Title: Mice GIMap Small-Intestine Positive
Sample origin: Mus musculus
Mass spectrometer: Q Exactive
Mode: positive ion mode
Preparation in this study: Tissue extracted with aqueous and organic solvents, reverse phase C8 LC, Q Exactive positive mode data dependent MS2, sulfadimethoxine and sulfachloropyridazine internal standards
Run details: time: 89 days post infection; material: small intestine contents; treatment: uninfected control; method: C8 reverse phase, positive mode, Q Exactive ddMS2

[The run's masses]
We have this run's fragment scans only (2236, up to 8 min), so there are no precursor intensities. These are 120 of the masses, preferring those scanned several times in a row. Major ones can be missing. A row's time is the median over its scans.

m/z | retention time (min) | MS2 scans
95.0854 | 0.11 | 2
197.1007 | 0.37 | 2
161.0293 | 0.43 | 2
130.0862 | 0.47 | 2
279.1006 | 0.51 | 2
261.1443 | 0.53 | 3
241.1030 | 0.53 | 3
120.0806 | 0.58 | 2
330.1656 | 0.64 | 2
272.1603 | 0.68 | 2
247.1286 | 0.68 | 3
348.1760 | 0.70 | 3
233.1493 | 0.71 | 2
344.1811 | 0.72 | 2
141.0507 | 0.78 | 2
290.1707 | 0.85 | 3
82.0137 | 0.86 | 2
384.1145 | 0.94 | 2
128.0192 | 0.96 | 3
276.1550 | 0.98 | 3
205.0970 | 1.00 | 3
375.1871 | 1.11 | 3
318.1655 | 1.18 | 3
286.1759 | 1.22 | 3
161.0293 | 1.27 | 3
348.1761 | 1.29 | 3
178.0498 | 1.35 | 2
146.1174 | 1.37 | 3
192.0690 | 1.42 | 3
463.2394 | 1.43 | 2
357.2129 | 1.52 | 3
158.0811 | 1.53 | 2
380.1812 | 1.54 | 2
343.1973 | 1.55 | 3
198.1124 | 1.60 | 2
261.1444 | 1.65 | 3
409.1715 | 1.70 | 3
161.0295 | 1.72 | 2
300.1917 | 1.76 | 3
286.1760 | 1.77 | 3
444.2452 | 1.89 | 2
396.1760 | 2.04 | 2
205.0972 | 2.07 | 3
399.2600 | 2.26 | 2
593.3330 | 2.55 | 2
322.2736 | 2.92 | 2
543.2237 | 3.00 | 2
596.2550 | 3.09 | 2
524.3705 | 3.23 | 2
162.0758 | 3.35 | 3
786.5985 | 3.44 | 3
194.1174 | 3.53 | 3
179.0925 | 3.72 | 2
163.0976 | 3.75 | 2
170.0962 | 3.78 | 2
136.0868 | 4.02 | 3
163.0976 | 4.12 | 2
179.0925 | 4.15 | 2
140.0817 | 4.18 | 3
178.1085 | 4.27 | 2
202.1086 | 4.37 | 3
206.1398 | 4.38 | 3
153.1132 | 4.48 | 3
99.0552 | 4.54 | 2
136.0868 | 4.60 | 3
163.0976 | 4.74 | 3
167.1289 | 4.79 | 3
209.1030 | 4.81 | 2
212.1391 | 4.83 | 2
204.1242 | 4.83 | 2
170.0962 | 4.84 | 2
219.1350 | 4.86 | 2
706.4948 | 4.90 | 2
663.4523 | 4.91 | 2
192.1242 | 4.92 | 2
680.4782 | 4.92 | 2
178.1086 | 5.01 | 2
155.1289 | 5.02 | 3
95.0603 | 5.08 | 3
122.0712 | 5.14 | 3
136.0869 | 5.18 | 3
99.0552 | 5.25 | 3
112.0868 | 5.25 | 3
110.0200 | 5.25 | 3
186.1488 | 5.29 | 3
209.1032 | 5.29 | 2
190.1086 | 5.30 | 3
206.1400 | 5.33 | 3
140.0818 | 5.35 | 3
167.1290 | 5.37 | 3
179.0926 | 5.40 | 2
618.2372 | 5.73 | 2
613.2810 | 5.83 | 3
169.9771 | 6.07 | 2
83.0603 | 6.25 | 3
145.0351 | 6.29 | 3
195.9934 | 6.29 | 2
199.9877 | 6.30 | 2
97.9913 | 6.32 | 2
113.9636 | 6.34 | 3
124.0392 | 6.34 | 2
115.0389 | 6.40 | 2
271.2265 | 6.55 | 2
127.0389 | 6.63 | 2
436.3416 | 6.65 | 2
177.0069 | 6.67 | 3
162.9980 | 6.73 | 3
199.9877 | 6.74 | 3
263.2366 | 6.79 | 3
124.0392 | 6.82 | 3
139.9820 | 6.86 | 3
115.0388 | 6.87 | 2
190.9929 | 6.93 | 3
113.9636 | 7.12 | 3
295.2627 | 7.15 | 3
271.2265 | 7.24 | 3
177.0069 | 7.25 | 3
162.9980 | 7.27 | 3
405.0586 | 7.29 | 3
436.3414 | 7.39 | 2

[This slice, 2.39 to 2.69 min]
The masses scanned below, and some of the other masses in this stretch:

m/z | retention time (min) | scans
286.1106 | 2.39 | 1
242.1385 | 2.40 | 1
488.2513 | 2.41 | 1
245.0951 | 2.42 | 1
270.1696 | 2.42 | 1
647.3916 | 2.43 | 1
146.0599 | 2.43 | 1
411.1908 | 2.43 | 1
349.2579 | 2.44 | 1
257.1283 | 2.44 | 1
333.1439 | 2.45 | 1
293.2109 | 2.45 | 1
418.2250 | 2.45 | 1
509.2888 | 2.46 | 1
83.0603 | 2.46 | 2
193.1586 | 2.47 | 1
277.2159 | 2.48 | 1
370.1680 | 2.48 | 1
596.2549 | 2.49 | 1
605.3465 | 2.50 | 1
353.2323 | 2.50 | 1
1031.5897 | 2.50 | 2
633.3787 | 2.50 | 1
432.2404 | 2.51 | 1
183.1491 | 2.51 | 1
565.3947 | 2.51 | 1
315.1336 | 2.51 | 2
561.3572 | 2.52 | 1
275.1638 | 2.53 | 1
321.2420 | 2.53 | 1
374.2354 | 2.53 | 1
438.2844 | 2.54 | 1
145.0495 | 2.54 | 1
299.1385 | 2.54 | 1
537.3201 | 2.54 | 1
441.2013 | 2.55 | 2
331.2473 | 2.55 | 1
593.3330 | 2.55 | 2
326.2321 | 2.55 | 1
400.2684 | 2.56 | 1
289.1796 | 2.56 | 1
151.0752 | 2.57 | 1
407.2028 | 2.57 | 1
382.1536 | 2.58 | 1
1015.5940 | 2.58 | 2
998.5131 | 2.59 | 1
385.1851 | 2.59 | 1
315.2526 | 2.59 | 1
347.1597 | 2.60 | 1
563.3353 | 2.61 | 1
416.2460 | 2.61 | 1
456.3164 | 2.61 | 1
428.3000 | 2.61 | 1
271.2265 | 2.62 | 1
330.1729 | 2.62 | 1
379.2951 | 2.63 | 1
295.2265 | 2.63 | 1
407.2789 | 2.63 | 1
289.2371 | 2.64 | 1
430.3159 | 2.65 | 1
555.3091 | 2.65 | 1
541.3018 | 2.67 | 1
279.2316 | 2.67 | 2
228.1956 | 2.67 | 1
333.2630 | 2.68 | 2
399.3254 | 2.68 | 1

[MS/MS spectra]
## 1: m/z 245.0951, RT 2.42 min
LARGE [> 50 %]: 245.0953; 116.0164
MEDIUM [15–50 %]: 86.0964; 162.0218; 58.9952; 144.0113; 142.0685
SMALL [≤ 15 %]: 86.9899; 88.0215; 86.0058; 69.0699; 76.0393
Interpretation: Ion formula probably C10H17N2O3S+.
Assigned peaks: 245.0953: C10H17N2O3S+ (precursor); 162.0218: C5H8NO3S+; 144.0113: C5H6NO2S+; 142.0685: C7H12NS+; 116.0164: C4H6NOS+; 88.0215: C3H6NS+; 86.9899: C3H3OS+; 86.0964: C5H12N+; 86.0058: C3H4NS+; 76.0393: C2H6NO2+; 69.0699: C5H9+; 58.9952: C2H3S+
Candidates for C10H16N2O3S [M+H]+, with the chance of each: CCC(C)C1=NC(C(=O)NCC(=O)O)CS1 (in silico) (11%); other (89%)

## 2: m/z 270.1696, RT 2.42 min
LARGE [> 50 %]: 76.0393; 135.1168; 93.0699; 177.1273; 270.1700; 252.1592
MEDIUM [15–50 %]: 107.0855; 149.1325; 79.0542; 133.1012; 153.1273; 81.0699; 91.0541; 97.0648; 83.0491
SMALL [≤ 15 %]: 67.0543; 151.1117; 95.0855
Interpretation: Ion C14H24NO4+, likely [M+H]+ of C14H23NO4; structure open.
Assigned peaks: 270.1700: C14H24NO4+ (precursor); 252.1592: C14H22NO3+; 177.1273: C12H17O+; 153.1273: C10H17O+; 151.1117: C10H15O+; 149.1325: C11H17+; 135.1168: C10H15+; 133.1012: C10H13+; 107.0855: C8H11+; 97.0648: C6H9O+; 95.0855: C7H11+; 93.0699: C7H9+; 91.0541: C7H7+; 83.0491: C5H7O+; 81.0699: C6H9+; 79.0542: C6H7+; 76.0393: C2H6NO2+; 67.0543: C5H7+
Candidates for C14H23NO4 [M+H]+, with the chance of each: CCCCCC1C(=O)CCC1CC(=O)NCC(=O)O (in silico) (12%); other (88%)

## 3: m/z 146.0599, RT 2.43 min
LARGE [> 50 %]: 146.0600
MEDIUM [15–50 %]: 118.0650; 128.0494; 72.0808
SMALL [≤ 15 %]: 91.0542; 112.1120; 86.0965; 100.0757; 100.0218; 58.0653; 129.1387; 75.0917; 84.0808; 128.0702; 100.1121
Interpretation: Composition C9H8NO+; not identified further.
Assigned peaks: 146.0600: C9H8NO+ (precursor); 128.0494: C9H6N+; 118.0650: C8H8N+; 91.0542: C7H7+

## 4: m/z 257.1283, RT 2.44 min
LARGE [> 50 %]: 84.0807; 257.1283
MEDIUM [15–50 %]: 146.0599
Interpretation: Composition C15H17N2O2+; not identified further.
Assigned peaks: 257.1283: C15H17N2O2+ (precursor); 146.0599: C9H8NO+; 84.0807: C5H10N+

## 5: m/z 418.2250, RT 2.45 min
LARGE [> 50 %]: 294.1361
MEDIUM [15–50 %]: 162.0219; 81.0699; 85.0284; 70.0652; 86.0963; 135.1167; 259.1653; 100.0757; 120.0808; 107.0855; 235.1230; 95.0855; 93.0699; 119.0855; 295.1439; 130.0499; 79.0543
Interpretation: Ion formula probably C20H36NO6S+. This scan alone may not settle the call.
Assigned peaks: 294.1361: C12H24NO5S+; 162.0219: C5H8NO3S+; 135.1167: C10H15+; 130.0499: C5H8NO3+; 120.0808: C8H10N+; 119.0855: C9H11+; 107.0855: C8H11+; 100.0757: C5H10NO+; 95.0855: C7H11+; 93.0699: C7H9+; 86.0963: C5H12N+; 85.0284: C4H5O2+; 81.0699: C6H9+; 79.0543: C6H7+; 70.0652: C4H8N+

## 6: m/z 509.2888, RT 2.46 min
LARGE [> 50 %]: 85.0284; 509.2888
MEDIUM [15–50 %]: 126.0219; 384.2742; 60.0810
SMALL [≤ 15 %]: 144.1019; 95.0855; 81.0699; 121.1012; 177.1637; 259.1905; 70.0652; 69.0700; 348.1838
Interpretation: Ion C23H45N2O8S+, likely [M+H]+ of C23H44N2O8S; structure open.
Assigned peaks: 509.2888: C23H45N2O8S+ (precursor); 384.2742: C21H38NO5+; 348.1838: C16H30NO5S+; 259.1905: C14H27O4+; 177.1637: C13H21+; 144.1019: C7H14NO2+; 126.0219: C2H8NO3S+; 121.1012: C9H13+; 95.0855: C7H11+; 85.0284: C4H5O2+; 81.0699: C6H9+; 70.0652: C4H8N+; 69.0700: C5H9+; 60.0810: C3H10N+
Candidates for C23H44N2O8S [M+H]+, with the chance of each: C[N+](C)(C)CC(CC(=O)[O-])OC(=O)CCCCCCCCCCCCC(=O)NCCS(=O)(=O)O (in silico) (22%); other (78%)

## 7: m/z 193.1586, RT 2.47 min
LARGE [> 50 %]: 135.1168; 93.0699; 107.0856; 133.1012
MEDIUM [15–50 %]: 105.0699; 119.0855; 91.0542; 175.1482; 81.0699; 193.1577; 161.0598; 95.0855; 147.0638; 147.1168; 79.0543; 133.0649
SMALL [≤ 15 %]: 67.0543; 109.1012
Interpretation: Ion C13H21O+, likely [M+H]+ of C13H20O; structure open.
Assigned peaks: 193.1577: C13H21O+ (precursor); 175.1482: C13H19+; 147.1168: C11H15+; 135.1168: C10H15+; 133.1012: C10H13+; 119.0855: C9H11+; 109.1012: C8H13+; 107.0856: C8H11+; 105.0699: C8H9+; 95.0855: C7H11+; 93.0699: C7H9+; 91.0542: C7H7+; 81.0699: C6H9+; 79.0543: C6H7+; 67.0543: C5H7+
Candidates for C13H20O [M+H]+, with the chance of each: Ionone, CC(=O)C=CC1C(C)=CCCC1(C)C (9%); 1-(3-methyl-6-prop-1-en-2-ylcyclohex-2-en-1-yl)propan-2-one, C=C(C)C1CCC(C)=CC1CC(C)=O (5%); pseudoionone, CC(=O)C=CC=C(C)CCC=C(C)C (4%); other (82%)

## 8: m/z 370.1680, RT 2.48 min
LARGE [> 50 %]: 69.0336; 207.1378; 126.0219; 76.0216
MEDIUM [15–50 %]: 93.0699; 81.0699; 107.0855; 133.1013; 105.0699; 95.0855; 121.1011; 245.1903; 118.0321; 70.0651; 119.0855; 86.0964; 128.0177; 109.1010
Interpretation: Candidate ion formulas, none certain: C18H28NO5S+, score 0.81. The first would be C18H27NO5S as [M+H]+. If C18H28NO5S+: fragments: 245.1903 C17H25O+, 207.1378 C13H19O2+, 133.1013 C10H13+, 126.0219 C2H8NO3S+, 121.1011 C9H13+, 119.0855 C9H11+, 118.0321 C4H8NOS+, 109.1010 C8H13+, 107.0855 C8H11+, 105.0699 C8H9+, 95.0855 C7H11+, 93.0699 C7H9+, 86.0964 C5H12N+, 81.0699 C6H9+, 76.0216 C2H6NS+, 70.0651 C4H8N+, 69.0336 C4H5O+. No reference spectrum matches.

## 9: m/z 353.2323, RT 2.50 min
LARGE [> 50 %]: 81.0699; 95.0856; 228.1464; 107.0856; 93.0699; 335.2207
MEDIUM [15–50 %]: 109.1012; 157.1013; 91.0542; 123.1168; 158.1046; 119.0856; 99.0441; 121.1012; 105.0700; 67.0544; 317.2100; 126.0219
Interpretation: Ion C20H33O5+, likely [M+H]+ of C20H32O5; structure open.
Assigned peaks: 335.2207: C20H31O4+; 317.2100: C20H29O3+; 157.1013: C12H13+; 123.1168: C9H15+; 121.1012: C9H13+; 119.0856: C9H11+; 109.1012: C8H13+; 107.0856: C8H11+; 105.0700: C8H9+; 99.0441: C5H7O2+; 95.0856: C7H11+; 93.0699: C7H9+; 91.0542: C7H7+; 81.0699: C6H9+; 67.0544: C5H7+

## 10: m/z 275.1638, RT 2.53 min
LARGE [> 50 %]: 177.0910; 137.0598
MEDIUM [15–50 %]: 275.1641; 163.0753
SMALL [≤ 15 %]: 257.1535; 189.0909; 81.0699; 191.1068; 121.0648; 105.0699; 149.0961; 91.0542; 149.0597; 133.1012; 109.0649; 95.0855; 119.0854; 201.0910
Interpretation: Composition C17H23O3+; not identified further.
Assigned peaks: 275.1641: C17H23O3+ (precursor); 257.1535: C17H21O2+; 201.0910: C13H13O2+; 191.1068: C12H15O2+; 189.0909: C12H13O2+; 177.0910: C11H13O2+; 163.0753: C10H11O2+; 149.0961: C10H13O+; 149.0597: C9H9O2+; 137.0598: C8H9O2+; 133.1012: C10H13+; 121.0648: C8H9O+; 119.0854: C9H11+; 109.0649: C7H9O+; 105.0699: C8H9+; 95.0855: C7H11+; 91.0542: C7H7+; 81.0699: C6H9+
Candidates for C17H22O3 [M+H]+, with the chance of each: CC(C=O)=CCCC1(C)CCc2cc(O)cc(C)c2O1 (in silico) (11%); other (89%)

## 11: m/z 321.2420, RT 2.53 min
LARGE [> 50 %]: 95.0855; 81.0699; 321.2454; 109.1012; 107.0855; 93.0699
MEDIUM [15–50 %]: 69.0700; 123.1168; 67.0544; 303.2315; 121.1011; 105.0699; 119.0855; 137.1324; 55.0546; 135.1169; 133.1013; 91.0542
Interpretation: 5-(1,2,4a,5-tetramethyl-7-oxo-3,4,8,8a-tetrahydro-2H-naphthalen-1-yl)-3-methylpentanoic acid, C20H32O3, [M+H]+, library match (level 2). SMILES CC1=CC(=O)CC2C1(C)CCC(C)C2(C)CCC(C)CC(=O)O Alternative with the same formula: 6-Oxocativic acid (CC1=CC(=O)C2C(C)(C)CCCC2(C)C1CCC(C)CC(=O)O).
Assigned peaks: 321.2454: C20H33O3+ (precursor); 137.1324: C10H17+; 135.1169: C10H15+; 133.1013: C10H13+; 123.1168: C9H15+; 121.1011: C9H13+; 119.0855: C9H11+; 109.1012: C8H13+; 107.0855: C8H11+; 105.0699: C8H9+; 95.0855: C7H11+; 93.0699: C7H9+; 91.0542: C7H7+; 81.0699: C6H9+; 69.0700: C5H9+; 67.0544: C5H7+; 55.0546: C4H7+

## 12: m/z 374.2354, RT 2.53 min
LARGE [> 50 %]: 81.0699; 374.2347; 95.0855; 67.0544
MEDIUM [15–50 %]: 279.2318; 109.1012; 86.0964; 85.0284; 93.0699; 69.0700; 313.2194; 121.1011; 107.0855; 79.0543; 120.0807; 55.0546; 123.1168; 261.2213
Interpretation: Formula only (level 4): C19H35NO4S, [M+H]+.
Assigned peaks: 374.2347: C19H36NO4S+ (precursor); 313.2194: C18H33O2S+; 279.2318: C18H31O2+; 261.2213: C18H29O+; 123.1168: C9H15+; 121.1011: C9H13+; 120.0807: C8H10N+; 109.1012: C8H13+; 107.0855: C8H11+; 95.0855: C7H11+; 93.0699: C7H9+; 86.0964: C5H12N+; 85.0284: C4H5O2+; 81.0699: C6H9+; 79.0543: C6H7+; 69.0700: C5H9+; 67.0544: C5H7+; 55.0546: C4H7+

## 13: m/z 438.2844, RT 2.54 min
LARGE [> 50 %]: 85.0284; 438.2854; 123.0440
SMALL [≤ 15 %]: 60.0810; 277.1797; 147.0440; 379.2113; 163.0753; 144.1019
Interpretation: Fragments are those of a acylcarnitine. Mass fits CAR 17:4;O2, C24H39NO6, as [M+H]+.
Assigned peaks: 438.2854: C24H40NO6+ (precursor); 379.2113: C21H31O6+; 277.1797: C17H25O3+; 163.0753: C10H11O2+; 147.0440: C9H7O2+; 144.1019: C7H14NO2+; 123.0440: C7H7O2+; 85.0284: C4H5O2+; 60.0810: C3H10N+

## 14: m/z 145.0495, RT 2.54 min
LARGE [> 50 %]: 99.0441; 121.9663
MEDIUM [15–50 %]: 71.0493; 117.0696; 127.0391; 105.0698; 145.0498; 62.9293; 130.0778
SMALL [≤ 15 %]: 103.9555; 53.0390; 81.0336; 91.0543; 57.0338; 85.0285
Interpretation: Composition C6H9O4+; not identified further. This scan alone may not settle the call.
Assigned peaks: 145.0498: C6H9O4+ (precursor); 127.0391: C6H7O3+; 99.0441: C5H7O2+; 85.0285: C4H5O2+; 81.0336: C5H5O+; 71.0493: C4H7O+; 57.0338: C3H5O+; 53.0390: C4H5+

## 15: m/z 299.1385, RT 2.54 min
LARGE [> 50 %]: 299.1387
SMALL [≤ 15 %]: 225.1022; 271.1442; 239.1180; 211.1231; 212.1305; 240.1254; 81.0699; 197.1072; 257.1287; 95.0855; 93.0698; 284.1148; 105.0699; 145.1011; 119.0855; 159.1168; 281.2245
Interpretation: Ion C17H19N2O3+, likely [M+H]+ of C17H18N2O3; structure open.
Assigned peaks: 299.1387: C17H19N2O3+ (precursor); 284.1148: C16H16N2O3+•; 271.1442: C16H19N2O2+; 257.1287: C15H17N2O2+; 240.1254: C15H16N2O+•; 239.1180: C15H15N2O+; 225.1022: C14H13N2O+; 212.1305: C14H16N2+•; 211.1231: C14H15N2+; 197.1072: C13H13N2+; 159.1168: C12H15+; 145.1011: C11H13+; 119.0855: C9H11+; 105.0699: C8H9+; 95.0855: C7H11+; 93.0698: C7H9+; 81.0699: C6H9+

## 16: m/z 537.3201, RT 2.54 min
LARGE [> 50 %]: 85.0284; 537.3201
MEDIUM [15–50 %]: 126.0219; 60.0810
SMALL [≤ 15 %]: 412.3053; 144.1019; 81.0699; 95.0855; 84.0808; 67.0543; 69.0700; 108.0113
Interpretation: Ion C25H49N2O8S+, likely [M+H]+ of C25H48N2O8S; structure open. Likely class: Fatty Acyls.
Assigned peaks: 537.3201: C25H49N2O8S+ (precursor); 412.3053: C23H42NO5+; 144.1019: C7H14NO2+; 126.0219: C2H8NO3S+; 108.0113: C2H6NO2S+; 95.0855: C7H11+; 85.0284: C4H5O2+; 84.0808: C5H10N+; 81.0699: C6H9+; 69.0700: C5H9+; 67.0543: C5H7+; 60.0810: C3H10N+
Candidates for C25H48N2O8S [M+H]+, with the chance of each: C[N+](C)(C)CC(CC(=O)[O-])OC(=O)CCCCCCCCCCCCCCC(=O)NCCS(=O)(=O)O (in silico) (21%); other (79%)

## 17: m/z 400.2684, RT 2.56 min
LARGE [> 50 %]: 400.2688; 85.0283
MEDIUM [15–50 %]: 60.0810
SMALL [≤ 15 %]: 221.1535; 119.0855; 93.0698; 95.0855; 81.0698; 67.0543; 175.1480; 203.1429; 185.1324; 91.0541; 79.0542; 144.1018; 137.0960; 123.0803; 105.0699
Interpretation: Fragments are those of a acylcarnitine. Mass fits CAR 14:2;O2, C21H37NO6, as [M+H]+.
Assigned peaks: 400.2688: C21H38NO6+ (precursor); 221.1535: C14H21O2+; 203.1429: C14H19O+; 185.1324: C14H17+; 175.1480: C13H19+; 144.1018: C7H14NO2+; 137.0960: C9H13O+; 123.0803: C8H11O+; 119.0855: C9H11+; 105.0699: C8H9+; 95.0855: C7H11+; 93.0698: C7H9+; 91.0541: C7H7+; 85.0283: C4H5O2+; 81.0698: C6H9+; 79.0542: C6H7+; 67.0543: C5H7+; 60.0810: C3H10N+

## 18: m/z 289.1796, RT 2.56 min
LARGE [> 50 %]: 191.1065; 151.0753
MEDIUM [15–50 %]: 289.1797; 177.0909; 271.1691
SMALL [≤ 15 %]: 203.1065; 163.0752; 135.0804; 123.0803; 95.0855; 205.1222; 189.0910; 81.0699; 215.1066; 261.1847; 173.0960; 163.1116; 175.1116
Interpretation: Composition C18H25O3+; not identified further.
Assigned peaks: 289.1797: C18H25O3+ (precursor); 271.1691: C18H23O2+; 261.1847: C17H25O2+; 215.1066: C14H15O2+; 205.1222: C13H17O2+; 203.1065: C13H15O2+; 191.1065: C12H15O2+; 189.0910: C12H13O2+; 177.0909: C11H13O2+; 175.1116: C12H15O+; 173.0960: C12H13O+; 163.1116: C11H15O+; 163.0752: C10H11O2+; 151.0753: C9H11O2+; 135.0804: C9H11O+; 123.0803: C8H11O+; 95.0855: C7H11+; 81.0699: C6H9+

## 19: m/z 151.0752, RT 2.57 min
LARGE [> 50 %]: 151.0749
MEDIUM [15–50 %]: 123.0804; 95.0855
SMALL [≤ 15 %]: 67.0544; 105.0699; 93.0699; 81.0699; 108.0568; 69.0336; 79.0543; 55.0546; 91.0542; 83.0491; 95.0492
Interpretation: Composition C9H11O2+; not identified further.
Assigned peaks: 151.0749: C9H11O2+ (precursor); 123.0804: C8H11O+; 108.0568: C7H8O+•; 105.0699: C8H9+; 95.0855: C7H11+; 95.0492: C6H7O+; 93.0699: C7H9+; 91.0542: C7H7+; 83.0491: C5H7O+; 81.0699: C6H9+; 79.0543: C6H7+; 69.0336: C4H5O+; 67.0544: C5H7+; 55.0546: C4H7+

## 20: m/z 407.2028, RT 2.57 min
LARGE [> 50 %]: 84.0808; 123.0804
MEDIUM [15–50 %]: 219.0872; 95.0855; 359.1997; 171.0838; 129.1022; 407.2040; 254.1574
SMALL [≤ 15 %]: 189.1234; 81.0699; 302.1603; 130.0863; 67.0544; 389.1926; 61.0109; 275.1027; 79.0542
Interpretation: Ion C18H35N2O4S2+, likely [M+H]+ of C18H34N2O4S2; structure open.
Assigned peaks: 407.2040: C18H35N2O4S2+ (precursor); 389.1926: C18H33N2O3S2+; 359.1997: C17H31N2O4S+; 302.1603: C15H28NOS2+; 254.1574: C14H24NOS+; 219.0872: C10H19OS2+; 189.1234: C8H17N2O3+; 171.0838: C9H15OS+; 130.0863: C6H12NO2+; 129.1022: C6H13N2O+; 123.0804: C8H11O+; 95.0855: C7H11+; 84.0808: C5H10N+; 81.0699: C6H9+; 79.0542: C6H7+; 67.0544: C5H7+; 61.0109: C2H5S+
Candidates for C18H34N2O4S2 [M+H]+, with the chance of each: CSCCC(CCCCC(=O)NCCCCC(NC(C)=O)C(=O)O)SC (in silico) (12%); other (88%)

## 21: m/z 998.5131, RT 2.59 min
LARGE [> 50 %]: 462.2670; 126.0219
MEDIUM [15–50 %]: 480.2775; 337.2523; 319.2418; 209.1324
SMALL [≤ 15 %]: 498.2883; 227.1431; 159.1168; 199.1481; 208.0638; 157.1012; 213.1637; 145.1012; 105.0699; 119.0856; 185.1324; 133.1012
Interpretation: Small ions: 159.1168 C12H15+, 157.1012 C12H13+, 145.1012 C11H13+, 133.1012 C10H13+, 119.0856 C9H11+, 105.0699 C8H9+. Formula: undetermined. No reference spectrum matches.

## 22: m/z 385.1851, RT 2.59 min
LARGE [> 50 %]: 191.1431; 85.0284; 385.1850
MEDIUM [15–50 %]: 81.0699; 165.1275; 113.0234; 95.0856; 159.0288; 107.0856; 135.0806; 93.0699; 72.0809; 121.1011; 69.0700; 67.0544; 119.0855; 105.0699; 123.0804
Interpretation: Small ions: 165.1275 C11H17O+, 159.0288 C6H7O5+, 135.0806 C9H11O+, 123.0804 C8H11O+, 121.1011 C9H13+, 119.0855 C9H11+, 113.0234 C5H5O3+, 107.0856 C8H11+, 105.0699 C8H9+, 95.0856 C7H11+, 93.0699 C7H9+, 85.0284 C4H5O2+, 81.0699 C6H9+, 72.0809 C4H10N+, 69.0700 C5H9+, 67.0544 C5H7+. Formula: undetermined. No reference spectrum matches.

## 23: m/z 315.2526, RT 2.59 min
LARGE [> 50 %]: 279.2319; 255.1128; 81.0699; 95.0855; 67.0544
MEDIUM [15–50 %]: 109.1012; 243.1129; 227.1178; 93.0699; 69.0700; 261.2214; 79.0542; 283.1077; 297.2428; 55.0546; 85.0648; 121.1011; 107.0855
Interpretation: Composition C18H35O4+; not identified further.
Assigned peaks: 297.2428: C18H33O3+; 279.2319: C18H31O2+; 261.2214: C18H29O+; 121.1011: C9H13+; 109.1012: C8H13+; 107.0855: C8H11+; 95.0855: C7H11+; 93.0699: C7H9+; 85.0648: C5H9O+; 81.0699: C6H9+; 79.0542: C6H7+; 69.0700: C5H9+; 67.0544: C5H7+; 55.0546: C4H7+

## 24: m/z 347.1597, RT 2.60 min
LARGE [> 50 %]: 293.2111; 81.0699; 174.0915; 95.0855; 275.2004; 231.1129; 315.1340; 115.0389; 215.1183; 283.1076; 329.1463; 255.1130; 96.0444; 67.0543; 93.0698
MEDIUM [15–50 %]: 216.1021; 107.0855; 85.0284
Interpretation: Precursor loses CH4O to 315.1340, C5H8O4 to 215.1183. Small ions: 115.0389 C5H7O3+, 107.0855 C8H11+, 96.0444 C5H6NO+, 95.0855 C7H11+, 93.0698 C7H9+, 85.0284 C4H5O2+, 81.0699 C6H9+, 67.0543 C5H7+. Formula: undetermined. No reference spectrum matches.

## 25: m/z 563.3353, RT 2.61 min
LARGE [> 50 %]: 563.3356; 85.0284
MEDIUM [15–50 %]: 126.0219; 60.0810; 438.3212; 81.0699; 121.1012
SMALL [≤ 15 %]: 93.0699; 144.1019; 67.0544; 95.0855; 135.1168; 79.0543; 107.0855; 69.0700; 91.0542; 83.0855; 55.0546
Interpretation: Ion C27H51N2O8S+, likely [M+H]+ of C27H50N2O8S; structure open.
Assigned peaks: 563.3356: C27H51N2O8S+ (precursor); 438.3212: C25H44NO5+; 144.1019: C7H14NO2+; 135.1168: C10H15+; 126.0219: C2H8NO3S+; 121.1012: C9H13+; 107.0855: C8H11+; 95.0855: C7H11+; 93.0699: C7H9+; 91.0542: C7H7+; 85.0284: C4H5O2+; 83.0855: C6H11+; 81.0699: C6H9+; 79.0543: C6H7+; 69.0700: C5H9+; 67.0544: C5H7+; 60.0810: C3H10N+; 55.0546: C4H7+
Candidates for C27H50N2O8S [M+H]+, with the chance of each: C[N+](C)(C)CC(CC(=O)[O-])OC(=O)CCCCCCCC=CCCCCCCCC(=O)NCCS(=O)(=O)O (in silico) (19%); other (81%)

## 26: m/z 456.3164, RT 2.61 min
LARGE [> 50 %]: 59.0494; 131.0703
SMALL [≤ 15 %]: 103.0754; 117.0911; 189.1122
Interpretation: Ion C21H46NO9+, likely [M+NH4]+ of C21H42O9; structure open.
Assigned peaks: 189.1122: C9H17O4+; 131.0703: C6H11O3+; 117.0911: C6H13O2+; 103.0754: C5H11O2+; 59.0494: C3H7O+
Candidates for C21H42O9 [M+NH4]+, with the chance of each: CC(O)COC(C)COC(C)COC(C)COC(C)COC(C)COC(C)C(=O)O (in silico) (15%); CC(O)COC(C)COC(C)COC(C)COC(C)COC(C)COCCC(=O)O (5%); other (80%)

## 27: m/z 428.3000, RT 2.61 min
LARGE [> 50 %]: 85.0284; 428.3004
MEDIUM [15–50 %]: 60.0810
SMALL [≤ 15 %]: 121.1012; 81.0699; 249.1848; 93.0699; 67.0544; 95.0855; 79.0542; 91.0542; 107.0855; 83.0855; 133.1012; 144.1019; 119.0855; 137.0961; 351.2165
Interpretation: CAR 16:2;O2, C23H41NO6, [M+H]+; acylcarnitine by its class-specific fragments.
Assigned peaks: 428.3004: C23H42NO6+ (precursor); 351.2165: C20H31O5+; 249.1848: C16H25O2+; 144.1019: C7H14NO2+; 137.0961: C9H13O+; 133.1012: C10H13+; 121.1012: C9H13+; 119.0855: C9H11+; 107.0855: C8H11+; 95.0855: C7H11+; 93.0699: C7H9+; 91.0542: C7H7+; 85.0284: C4H5O2+; 83.0855: C6H11+; 81.0699: C6H9+; 79.0542: C6H7+; 67.0544: C5H7+; 60.0810: C3H10N+

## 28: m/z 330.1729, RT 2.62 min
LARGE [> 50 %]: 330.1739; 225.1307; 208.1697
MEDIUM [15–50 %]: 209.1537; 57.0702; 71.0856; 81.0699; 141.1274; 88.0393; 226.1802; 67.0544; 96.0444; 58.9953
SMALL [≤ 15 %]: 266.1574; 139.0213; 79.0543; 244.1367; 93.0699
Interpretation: Composition C16H28NO4S+; not identified further.
Assigned peaks: 330.1739: C16H28NO4S+ (precursor); 266.1574: C15H24NOS+; 244.1367: C12H22NO2S+; 226.1802: C13H24NO2+; 225.1307: C13H21OS+; 209.1537: C13H21O2+; 208.1697: C13H22NO+; 141.1274: C9H17O+; 139.0213: C7H7OS+; 96.0444: C5H6NO+; 93.0699: C7H9+; 88.0393: C3H6NO2+; 81.0699: C6H9+; 79.0543: C6H7+; 71.0856: C5H11+; 67.0544: C5H7+; 58.9953: C2H3S+; 57.0702: C4H9+

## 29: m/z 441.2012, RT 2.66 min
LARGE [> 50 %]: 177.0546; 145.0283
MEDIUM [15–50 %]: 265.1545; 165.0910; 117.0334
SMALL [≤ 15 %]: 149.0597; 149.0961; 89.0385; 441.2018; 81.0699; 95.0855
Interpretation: [M+H]+ of C24H28N2O6, probably Diferuloyl putrescine, COc1cc(C=CC(=O)NCCCCNC(=O)C=Cc2ccc(O)c(OC)c2)ccc1O.
Assigned peaks: 441.2018: C24H29N2O6+ (precursor); 265.1545: C14H21N2O3+ (*NCCCCNC(=O)C=Cc1ccc(O)c(OC)c1); 177.0546: C10H9O3+ feruloyl acylium; 165.0910: C10H13O2+; 149.0961: C10H13O+; 149.0597: C9H9O2+ (*C=Cc1ccc(O)c(OC)c1); 145.0283: C9H5O2+; 117.0334: C8H5O+; 95.0855: C7H11+; 89.0385: C7H5+; 81.0699: C6H9+
Candidates for C24H28N2O6 [M+H]+, with the chance of each: Diferuloyl putrescine, COc1cc(C=CC(=O)NCCCCNC(=O)C=Cc2ccc(O)c(OC)c2)ccc1O (83%); other (17%)

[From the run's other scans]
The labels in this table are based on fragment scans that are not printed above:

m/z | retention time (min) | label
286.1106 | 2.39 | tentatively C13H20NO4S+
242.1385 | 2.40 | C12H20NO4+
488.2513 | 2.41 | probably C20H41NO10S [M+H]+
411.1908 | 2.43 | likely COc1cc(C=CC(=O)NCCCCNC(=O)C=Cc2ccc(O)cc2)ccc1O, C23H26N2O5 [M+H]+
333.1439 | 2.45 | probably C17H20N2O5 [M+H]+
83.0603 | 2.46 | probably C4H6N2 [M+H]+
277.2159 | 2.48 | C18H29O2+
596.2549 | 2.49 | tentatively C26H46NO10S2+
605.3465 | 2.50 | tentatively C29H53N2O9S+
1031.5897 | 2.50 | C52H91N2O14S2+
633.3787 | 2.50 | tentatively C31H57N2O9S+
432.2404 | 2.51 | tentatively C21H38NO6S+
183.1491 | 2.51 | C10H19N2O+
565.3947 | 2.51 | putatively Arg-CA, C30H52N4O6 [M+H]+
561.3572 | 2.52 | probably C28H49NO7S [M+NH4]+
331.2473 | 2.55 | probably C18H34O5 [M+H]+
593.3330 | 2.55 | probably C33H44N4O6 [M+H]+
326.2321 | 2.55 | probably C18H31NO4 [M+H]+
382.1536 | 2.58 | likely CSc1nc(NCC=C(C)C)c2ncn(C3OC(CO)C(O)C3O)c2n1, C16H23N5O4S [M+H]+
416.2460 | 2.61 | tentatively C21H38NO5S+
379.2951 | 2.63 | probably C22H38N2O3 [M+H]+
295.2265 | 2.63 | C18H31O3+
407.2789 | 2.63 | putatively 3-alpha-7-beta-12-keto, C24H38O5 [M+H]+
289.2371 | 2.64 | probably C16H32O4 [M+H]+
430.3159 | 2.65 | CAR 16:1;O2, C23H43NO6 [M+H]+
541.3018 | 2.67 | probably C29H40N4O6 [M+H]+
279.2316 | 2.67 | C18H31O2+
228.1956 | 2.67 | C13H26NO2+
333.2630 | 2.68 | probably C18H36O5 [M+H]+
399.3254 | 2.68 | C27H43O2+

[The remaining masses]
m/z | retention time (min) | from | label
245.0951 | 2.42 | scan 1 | tentatively C10H17N2O3S+
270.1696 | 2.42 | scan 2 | probably C14H23NO4 [M+H]+
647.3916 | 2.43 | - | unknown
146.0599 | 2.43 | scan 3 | C9H8NO+
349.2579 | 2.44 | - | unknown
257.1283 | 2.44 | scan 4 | C15H17N2O2+
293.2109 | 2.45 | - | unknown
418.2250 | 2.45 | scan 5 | tentatively C20H36NO6S+
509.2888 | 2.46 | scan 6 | probably C23H44N2O8S [M+H]+
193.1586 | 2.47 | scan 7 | probably C13H20O [M+H]+
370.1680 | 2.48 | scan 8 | unknown
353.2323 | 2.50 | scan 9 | probably C20H32O5 [M+H]+
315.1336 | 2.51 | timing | probably [M+H-H2O]+ of the molecule that gives 333.1439 (C17H20N2O5)
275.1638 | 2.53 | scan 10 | C17H23O3+
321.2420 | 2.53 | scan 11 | putatively 5-(1,2,4a,5-tetramethyl-7-oxo-3,4,8,8a-tetrahydro-2H-naphthalen-1-yl)-3-methylpentanoic acid or an isomer, C20H32O3 [M+H]+
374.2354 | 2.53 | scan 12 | probably C19H35NO4S [M+H]+
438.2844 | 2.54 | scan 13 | CAR 17:4;O2, C24H39NO6 [M+H]+
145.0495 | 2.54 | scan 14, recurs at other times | probably C6H9O4+ (perhaps background, or a peak's tail)
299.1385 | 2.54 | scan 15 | probably C17H18N2O3 [M+H]+
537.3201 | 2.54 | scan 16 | probably C25H48N2O8S [M+H]+
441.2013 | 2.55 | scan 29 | likely Diferuloyl putrescine, C24H28N2O6 [M+H]+
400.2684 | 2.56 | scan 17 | CAR 14:2;O2, C21H37NO6 [M+H]+
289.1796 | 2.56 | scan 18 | C18H25O3+
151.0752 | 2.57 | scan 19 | C9H11O2+
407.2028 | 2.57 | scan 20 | probably C18H34N2O4S2 [M+H]+
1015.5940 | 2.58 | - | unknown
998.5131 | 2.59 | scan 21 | unknown
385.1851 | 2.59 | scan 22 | unknown
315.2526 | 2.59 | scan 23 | C18H35O4+
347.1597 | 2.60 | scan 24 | unknown
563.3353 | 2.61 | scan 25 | probably C27H50N2O8S [M+H]+
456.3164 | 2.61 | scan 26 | probably C21H42O9 [M+NH4]+
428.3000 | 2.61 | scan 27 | CAR 16:2;O2, C23H41NO6 [M+H]+
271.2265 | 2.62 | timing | probably [M+H-H2O]+ of the molecule that gives 289.2371 (C16H32O4)
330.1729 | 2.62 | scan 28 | C16H28NO4S+
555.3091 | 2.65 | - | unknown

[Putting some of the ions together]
- At 2.45 min, 2 masses probably come from one molecule, C17H20N2O5: 333.1439 [M+H]+ and 315.1336 [M+H-H2O]+.
- At 2.64 min, 2 masses probably come from one molecule, C16H32O4: 289.2371 [M+H]+ and 271.2265 [M+H-H2O]+.